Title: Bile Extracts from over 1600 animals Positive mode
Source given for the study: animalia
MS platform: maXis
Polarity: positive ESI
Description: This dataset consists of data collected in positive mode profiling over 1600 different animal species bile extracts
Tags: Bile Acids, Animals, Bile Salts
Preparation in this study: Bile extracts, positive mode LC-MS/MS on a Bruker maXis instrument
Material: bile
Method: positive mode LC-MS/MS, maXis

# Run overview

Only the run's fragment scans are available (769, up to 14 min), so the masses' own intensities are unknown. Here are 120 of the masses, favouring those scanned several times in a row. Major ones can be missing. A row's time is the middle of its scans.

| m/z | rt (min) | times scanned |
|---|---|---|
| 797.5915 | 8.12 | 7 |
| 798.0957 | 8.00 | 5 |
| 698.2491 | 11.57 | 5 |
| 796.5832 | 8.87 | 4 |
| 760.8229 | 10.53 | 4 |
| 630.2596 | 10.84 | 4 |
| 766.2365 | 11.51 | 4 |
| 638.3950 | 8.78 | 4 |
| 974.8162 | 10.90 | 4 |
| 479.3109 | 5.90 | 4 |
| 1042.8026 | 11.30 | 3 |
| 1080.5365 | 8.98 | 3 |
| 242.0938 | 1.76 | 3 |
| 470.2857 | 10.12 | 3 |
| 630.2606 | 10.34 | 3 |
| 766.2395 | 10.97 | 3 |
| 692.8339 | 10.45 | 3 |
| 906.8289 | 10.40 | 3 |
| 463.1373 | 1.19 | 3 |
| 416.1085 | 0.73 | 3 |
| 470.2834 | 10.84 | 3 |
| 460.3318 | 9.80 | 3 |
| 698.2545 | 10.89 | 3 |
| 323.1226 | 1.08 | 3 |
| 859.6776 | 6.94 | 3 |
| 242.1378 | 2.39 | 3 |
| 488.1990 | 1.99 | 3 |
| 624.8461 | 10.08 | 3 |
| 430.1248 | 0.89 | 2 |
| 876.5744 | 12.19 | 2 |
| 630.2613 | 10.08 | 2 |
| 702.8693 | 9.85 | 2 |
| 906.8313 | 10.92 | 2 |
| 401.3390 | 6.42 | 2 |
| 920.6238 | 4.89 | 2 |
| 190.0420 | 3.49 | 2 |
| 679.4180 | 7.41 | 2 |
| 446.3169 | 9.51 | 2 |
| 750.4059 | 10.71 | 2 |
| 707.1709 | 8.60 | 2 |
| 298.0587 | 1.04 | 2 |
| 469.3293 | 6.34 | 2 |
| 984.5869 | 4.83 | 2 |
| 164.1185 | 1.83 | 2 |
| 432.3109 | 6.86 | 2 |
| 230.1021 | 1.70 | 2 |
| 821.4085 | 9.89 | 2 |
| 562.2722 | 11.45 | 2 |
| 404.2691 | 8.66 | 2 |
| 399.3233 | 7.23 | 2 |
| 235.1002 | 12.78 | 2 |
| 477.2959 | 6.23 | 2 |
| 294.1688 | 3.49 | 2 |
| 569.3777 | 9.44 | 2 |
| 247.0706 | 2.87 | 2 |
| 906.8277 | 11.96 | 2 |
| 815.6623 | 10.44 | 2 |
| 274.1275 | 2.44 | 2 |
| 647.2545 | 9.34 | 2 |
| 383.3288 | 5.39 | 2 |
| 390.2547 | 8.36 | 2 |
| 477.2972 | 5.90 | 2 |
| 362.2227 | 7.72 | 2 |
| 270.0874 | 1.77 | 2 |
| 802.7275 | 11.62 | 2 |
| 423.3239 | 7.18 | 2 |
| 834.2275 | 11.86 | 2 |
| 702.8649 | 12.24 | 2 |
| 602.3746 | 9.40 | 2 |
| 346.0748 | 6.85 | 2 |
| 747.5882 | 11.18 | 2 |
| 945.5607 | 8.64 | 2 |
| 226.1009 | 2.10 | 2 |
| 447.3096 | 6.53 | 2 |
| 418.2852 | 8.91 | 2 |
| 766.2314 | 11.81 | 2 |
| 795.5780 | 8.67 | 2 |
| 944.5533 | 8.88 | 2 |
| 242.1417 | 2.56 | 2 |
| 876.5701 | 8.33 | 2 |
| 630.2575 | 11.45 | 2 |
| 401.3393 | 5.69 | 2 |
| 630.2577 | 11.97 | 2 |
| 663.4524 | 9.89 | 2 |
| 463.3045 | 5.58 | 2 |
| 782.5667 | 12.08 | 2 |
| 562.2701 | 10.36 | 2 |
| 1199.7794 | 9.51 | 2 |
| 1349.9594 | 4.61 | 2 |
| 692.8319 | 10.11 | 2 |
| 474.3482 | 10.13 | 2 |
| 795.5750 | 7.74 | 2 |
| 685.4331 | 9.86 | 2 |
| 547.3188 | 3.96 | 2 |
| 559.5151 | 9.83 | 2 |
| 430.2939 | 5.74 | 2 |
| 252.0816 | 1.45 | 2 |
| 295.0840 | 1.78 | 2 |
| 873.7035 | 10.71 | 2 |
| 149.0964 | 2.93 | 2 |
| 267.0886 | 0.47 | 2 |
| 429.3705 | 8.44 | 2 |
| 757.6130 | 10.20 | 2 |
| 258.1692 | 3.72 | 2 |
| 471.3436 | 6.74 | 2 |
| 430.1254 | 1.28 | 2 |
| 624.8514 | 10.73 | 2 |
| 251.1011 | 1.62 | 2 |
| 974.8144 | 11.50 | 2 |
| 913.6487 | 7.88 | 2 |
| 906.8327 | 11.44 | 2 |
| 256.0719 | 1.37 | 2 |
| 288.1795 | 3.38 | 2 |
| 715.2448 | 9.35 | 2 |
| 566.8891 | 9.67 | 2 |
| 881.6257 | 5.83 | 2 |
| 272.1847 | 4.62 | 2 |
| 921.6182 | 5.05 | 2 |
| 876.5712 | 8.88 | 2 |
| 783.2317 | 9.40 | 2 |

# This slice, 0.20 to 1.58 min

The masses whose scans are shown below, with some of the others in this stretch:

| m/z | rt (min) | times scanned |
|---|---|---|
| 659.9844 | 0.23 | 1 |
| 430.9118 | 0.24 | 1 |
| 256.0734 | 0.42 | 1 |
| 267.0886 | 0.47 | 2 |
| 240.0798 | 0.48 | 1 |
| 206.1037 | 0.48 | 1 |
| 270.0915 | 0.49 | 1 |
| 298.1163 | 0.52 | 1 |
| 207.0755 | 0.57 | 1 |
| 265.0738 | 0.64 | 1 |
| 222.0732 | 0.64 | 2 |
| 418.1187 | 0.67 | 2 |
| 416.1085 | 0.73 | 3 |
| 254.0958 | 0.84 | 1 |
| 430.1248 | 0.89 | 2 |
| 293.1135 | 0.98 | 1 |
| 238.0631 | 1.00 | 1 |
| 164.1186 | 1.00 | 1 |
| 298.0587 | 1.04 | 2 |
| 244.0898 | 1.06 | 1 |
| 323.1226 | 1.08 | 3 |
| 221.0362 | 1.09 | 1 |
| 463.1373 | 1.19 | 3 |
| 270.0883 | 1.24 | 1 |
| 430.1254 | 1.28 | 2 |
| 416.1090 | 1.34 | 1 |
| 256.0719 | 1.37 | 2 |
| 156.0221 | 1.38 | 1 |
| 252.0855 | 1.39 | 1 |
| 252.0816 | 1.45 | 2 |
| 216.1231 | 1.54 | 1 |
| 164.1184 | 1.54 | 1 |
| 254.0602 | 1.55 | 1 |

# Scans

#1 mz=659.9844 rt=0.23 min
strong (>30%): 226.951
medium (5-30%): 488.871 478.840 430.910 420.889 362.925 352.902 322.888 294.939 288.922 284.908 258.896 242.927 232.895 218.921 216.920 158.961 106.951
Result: Likely inorganic or metal-containing ion. A better scan would help confirm this.

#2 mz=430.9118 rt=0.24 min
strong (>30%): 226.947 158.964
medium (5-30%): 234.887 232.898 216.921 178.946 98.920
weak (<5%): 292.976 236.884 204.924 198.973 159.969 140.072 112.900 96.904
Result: Likely salt cluster ion. A better scan would help confirm this.

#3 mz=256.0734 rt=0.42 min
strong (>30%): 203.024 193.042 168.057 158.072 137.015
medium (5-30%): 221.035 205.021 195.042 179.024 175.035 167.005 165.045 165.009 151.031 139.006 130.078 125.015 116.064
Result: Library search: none. Tentative formulas, best first: C11H15NO4P+ 0.44. Precursor loses C3H9NO2 to 165.009.

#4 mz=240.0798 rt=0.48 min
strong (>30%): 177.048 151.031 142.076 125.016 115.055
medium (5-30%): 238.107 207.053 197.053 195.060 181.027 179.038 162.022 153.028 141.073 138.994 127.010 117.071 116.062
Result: Likely Hydroxynorketamine, NC1(c2ccccc2Cl)CCCC(O)C1=O (C12H14ClNO2, [M+H]+). Likely class: Benzene and substituted derivatives.
Peak assignments:
- 115.055: C9H7+ loss of C3H8ClNO2
- 117.071: C9H9+ loss of C3H6ClNO2
- 125.016: C7H6Cl+ chlorobenzyl
- 138.994: C7H4ClO+ loss of C5H11NO
- 151.031: C9H8Cl+ loss of C3H7NO2
- 177.048: C11H10Cl+ loss of CH5NO2
Structure candidates for C12H14ClNO2 [M+H]+, most likely first:
- Hydroxynorketamine, NC1(c2ccccc2Cl)CCCC(O)C1=O 73%
- not listed 27%

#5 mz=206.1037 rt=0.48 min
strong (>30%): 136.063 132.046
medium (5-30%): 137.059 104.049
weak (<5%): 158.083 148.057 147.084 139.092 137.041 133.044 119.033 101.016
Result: Ion C9H12N5O+, likely [M+H]+ of C9H11N5O; structure open. Likely class: Imidazopyrimidines.
Peak assignments:
- 104.049: C7H6N+ loss of C2H6N4O
- 136.063: C5H6N5+ loss of C4H6O

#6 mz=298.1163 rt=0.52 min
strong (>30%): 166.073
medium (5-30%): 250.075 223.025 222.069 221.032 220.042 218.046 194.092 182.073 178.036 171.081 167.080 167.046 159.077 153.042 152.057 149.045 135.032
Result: Tentative composition C11H16N5O5+. Likely class: Purine nucleosides.
Peak assignments:
- 152.057: C5H6N5O+ loss of C6H10O4
- 153.042: C5H5N4O2+ loss of C6H11NO3
- 159.077: C6H11N2O3+ loss of C5H5N3O2
- 166.073: C6H8N5O+ loss of C5H8O4
- 167.046: C7H7N2O3+ loss of C4H9N3O2
- 178.036: C6H4N5O2+ loss of C5H12O3
- 194.092: C9H12N3O2+ loss of C2H4N2O3

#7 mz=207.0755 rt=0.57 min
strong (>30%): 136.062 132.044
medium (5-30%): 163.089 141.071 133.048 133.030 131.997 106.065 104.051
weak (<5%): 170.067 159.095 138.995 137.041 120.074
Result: Tentative composition C10H11N2O3+. This ion alone may not settle the call.
Peak assignments:
- 106.065: C7H8N+ loss of C3H3NO3
- 132.044: C8H6NO+ loss of C2H5NO2

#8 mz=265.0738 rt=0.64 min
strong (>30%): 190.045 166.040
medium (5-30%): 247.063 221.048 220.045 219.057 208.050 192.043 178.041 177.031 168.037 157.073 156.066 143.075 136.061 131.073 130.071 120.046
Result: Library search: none. Formula: undetermined. Precursor loses H2O to 247.063, C2H5NO2 to 190.045.

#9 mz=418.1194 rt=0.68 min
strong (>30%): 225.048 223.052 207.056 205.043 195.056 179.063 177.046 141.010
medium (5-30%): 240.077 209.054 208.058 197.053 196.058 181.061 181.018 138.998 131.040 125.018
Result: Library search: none. Tentative formulas, best first: C20H18F2N3O5+ 0.09.

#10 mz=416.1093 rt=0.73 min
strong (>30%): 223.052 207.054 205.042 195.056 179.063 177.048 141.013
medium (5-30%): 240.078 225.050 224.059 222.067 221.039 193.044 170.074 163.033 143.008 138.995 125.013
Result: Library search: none. Tentative formulas, best first: C16H22N3O8S+ 0.09. Precursor loses C6H8O6 to 240.078.

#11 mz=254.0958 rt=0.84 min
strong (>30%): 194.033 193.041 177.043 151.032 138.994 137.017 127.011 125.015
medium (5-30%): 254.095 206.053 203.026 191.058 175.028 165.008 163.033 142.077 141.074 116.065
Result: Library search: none. Formula: undetermined. Precursor loses C3H9NO2 to 163.033.

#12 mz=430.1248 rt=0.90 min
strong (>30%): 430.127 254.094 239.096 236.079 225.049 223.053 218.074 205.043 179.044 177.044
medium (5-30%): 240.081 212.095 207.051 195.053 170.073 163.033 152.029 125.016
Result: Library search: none. Tentative formulas, best first: C21H24N3O3S2+ 0.18. Precursor loses C6H8O6 to 254.094.

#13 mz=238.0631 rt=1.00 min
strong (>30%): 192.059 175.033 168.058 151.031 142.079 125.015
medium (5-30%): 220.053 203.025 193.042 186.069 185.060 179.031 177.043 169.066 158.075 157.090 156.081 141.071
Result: Tentative composition C12H13ClNO2+.
Peak assignments:
- 125.015: C7H6Cl+ loss of C5H7NO2
- 141.071: C11H9+ loss of CH4ClNO2
- 151.031: C9H8Cl+ loss of C3H5NO2
- 156.081: C11H10N+ loss of CH3ClO2
- 168.058: C9H11ClN+ loss of C3H2O2
- 169.066: C12H9O+
- 175.033: C11H8Cl+ loss of CH5NO2
- 192.059: C11H11ClN+ loss of CH2O2
- 193.042: C11H10ClO+ loss of CH3NO
- 203.025: C12H8ClO+ loss of H2O + NH3
- 220.053: C12H11ClNO+ loss of H2O

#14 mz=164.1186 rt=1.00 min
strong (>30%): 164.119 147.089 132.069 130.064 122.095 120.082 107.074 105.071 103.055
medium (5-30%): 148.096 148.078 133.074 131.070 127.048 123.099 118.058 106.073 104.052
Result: Ion C9H14N3+, likely [M+H]+ of C9H13N3; structure open. Likely class: Benzene and substituted derivatives.
Peak assignments:
- 103.055: C8H7+ loss of CH7N3
- 105.071: C8H9+ loss of CH5N3
- 120.082: C8H10N+ loss of CH4N2
- 164.119: precursor

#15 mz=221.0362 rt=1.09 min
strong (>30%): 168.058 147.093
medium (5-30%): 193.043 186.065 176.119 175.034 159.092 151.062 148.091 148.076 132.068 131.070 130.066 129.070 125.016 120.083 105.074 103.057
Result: Tentative composition C12H10ClO2+. A better scan would help confirm this. Much of the strong signal is not assigned to this ion.

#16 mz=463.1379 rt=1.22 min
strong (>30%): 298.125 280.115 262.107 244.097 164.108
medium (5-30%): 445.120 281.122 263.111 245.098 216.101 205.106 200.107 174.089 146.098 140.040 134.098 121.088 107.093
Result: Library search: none. Formula: undetermined.

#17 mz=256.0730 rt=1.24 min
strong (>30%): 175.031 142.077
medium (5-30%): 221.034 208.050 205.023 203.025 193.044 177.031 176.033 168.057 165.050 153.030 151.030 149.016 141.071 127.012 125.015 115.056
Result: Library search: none. Tentative formulas, best first: C11H15NO4P+ 0.85; C13H10N3O3+ 0.10. If right, neutral C11H14NO4P, [M+H]+. Assuming C11H15NO4P+: peaks explained: 177.031 C6H10O4P+, 153.030 C4H10O4P+.

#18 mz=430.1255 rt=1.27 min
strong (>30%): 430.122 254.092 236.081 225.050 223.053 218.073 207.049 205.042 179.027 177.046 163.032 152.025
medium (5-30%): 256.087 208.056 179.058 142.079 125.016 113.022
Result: Ion C19H25ClNO8+, likely [M+H]+ of C19H24ClNO8; structure open. Likely class: Organooxygen compounds.
Peak assignments:
- 125.016: C7H6Cl+
- 152.025: C8H7ClN+
- 163.032: C10H8Cl+
- 177.046: C11H10Cl+
- 179.027: C10H8ClO+
- 205.042: C12H10ClO+
- 207.049: C7H11O7+
- 218.073: C13H13ClN+
- 254.092: C13H17ClNO2+ loss of C6H8O6
- 256.087: C16H15ClN+
- 430.122: precursor
Structure candidates for C19H24ClNO8 [M+H]+, most likely first:
- CNC1(c2ccccc2Cl)CCCC(OC2OC(C(=O)O)C(O)C(O)C2O)C1=O (in silico) 13%
- CNC1(c2ccccc2Cl)CC(OC2OC(C(=O)O)C(O)C(O)C2O)CCC1=O (in silico) 5%
- not listed 82%

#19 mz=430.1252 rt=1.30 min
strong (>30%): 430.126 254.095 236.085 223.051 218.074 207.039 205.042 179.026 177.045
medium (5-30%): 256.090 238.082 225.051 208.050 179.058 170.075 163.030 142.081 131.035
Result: Ion C19H25ClNO8+, likely [M+H]+ of C19H24ClNO8; structure open. Likely class: Organooxygen compounds.
Peak assignments:
- 131.035: C5H7O4+
- 163.030: C10H8Cl+
- 170.075: C9H13ClN+
- 177.045: C11H10Cl+
- 179.026: C10H8ClO+
- 205.042: C12H10ClO+
- 218.074: C13H13ClN+
- 223.051: C12H12ClO2+
- 225.051: C8H14ClO5+
- 236.085: C13H15ClNO+ loss of C6H10O7
- 238.082: C9H17ClNO4+ loss of C10H8O4
- 254.095: C13H17ClNO2+ loss of C6H8O6
- 256.090: C16H15ClN+
- 430.126: precursor
Structure candidates for C19H24ClNO8 [M+H]+, most likely first:
- CNC1(c2ccccc2Cl)CCCC(OC2OC(C(=O)O)C(O)C(O)C2O)C1=O (in silico) 13%
- CNC1(c2ccccc2Cl)CC(OC2OC(C(=O)O)C(O)C(O)C2O)CCC1=O (in silico) 5%
- not listed 82%

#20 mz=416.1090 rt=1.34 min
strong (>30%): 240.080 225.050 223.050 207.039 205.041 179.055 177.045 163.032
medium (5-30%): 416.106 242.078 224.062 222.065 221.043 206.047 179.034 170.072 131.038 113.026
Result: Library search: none. Tentative formulas, best first: C17H23NO9P+ 0.43. Precursor loses C6H8O6 to 240.080.

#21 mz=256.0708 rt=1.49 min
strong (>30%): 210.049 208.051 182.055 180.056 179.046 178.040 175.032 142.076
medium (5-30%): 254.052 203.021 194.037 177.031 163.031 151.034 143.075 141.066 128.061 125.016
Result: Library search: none. Tentative formulas, best first: C11H15NO4P+ 0.10.

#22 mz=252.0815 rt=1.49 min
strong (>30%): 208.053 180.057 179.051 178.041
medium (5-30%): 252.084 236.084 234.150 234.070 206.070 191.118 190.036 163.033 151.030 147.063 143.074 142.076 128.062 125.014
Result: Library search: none. Formula: undetermined. Precursor loses H2O to 234.070.

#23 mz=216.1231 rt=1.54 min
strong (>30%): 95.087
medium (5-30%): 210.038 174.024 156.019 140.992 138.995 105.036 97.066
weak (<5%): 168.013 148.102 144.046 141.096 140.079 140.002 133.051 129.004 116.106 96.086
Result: Tentative composition C10H18NO4+.
Peak assignments:
- 95.087: C7H11+ loss of C3H7NO4
- 97.066: C6H9O+ loss of C4H9NO3

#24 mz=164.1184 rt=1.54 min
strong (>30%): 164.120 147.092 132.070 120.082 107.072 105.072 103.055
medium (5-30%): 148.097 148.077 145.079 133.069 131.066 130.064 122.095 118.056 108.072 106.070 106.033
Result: Ion C9H14N3+, likely [M+H]+ of C9H13N3; structure open. Likely class: Benzene and substituted derivatives.
Peak assignments:
- 103.055: C8H7+ loss of CH7N3
- 120.082: C8H10N+ loss of CH4N2
- 147.092: C9H11N2+ loss of NH3
- 164.120: precursor

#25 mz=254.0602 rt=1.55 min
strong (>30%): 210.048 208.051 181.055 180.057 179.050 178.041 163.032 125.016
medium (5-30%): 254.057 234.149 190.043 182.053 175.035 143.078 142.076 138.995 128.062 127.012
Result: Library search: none. Formula: undetermined. Precursor loses CH2O2 + H2O to 190.043.

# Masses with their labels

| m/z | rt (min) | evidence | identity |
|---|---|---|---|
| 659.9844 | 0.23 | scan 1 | probably an inorganic or metal-containing ion |
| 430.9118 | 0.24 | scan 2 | probably a salt cluster ion |
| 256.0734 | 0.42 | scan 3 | unassigned |
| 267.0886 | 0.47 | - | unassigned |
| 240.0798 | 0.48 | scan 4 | likely Hydroxynorketamine, C12H14ClNO2 [M+H]+ |
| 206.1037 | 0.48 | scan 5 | probably C9H11N5O [M+H]+ |
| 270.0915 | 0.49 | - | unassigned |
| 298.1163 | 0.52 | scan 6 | tentatively C11H16N5O5+ |
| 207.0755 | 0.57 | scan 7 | tentatively C10H11N2O3+ |
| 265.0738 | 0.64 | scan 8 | unassigned |
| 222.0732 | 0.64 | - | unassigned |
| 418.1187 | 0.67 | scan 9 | unassigned |
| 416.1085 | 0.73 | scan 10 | unassigned |
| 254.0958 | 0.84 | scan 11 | unassigned |
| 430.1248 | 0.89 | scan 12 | unassigned |
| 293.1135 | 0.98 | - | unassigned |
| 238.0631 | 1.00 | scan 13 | tentatively C12H13ClNO2+ |
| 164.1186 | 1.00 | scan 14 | probably C9H13N3 [M+H]+ |
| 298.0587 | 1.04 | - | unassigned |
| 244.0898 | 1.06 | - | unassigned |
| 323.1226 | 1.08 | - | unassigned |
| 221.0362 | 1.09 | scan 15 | tentatively C12H10ClO2+ (the spectrum may be mixed) |
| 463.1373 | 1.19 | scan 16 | unassigned |
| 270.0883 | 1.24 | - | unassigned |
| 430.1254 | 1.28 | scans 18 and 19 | probably C19H24ClNO8 [M+H]+ |
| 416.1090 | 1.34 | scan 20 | unassigned |
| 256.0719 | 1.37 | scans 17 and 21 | unassigned |
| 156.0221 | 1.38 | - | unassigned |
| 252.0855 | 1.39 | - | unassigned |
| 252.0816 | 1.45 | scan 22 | unassigned |
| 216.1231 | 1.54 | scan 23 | tentatively C10H18NO4+ |
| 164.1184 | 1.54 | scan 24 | probably C9H13N3 [M+H]+ |
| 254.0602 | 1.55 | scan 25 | unassigned |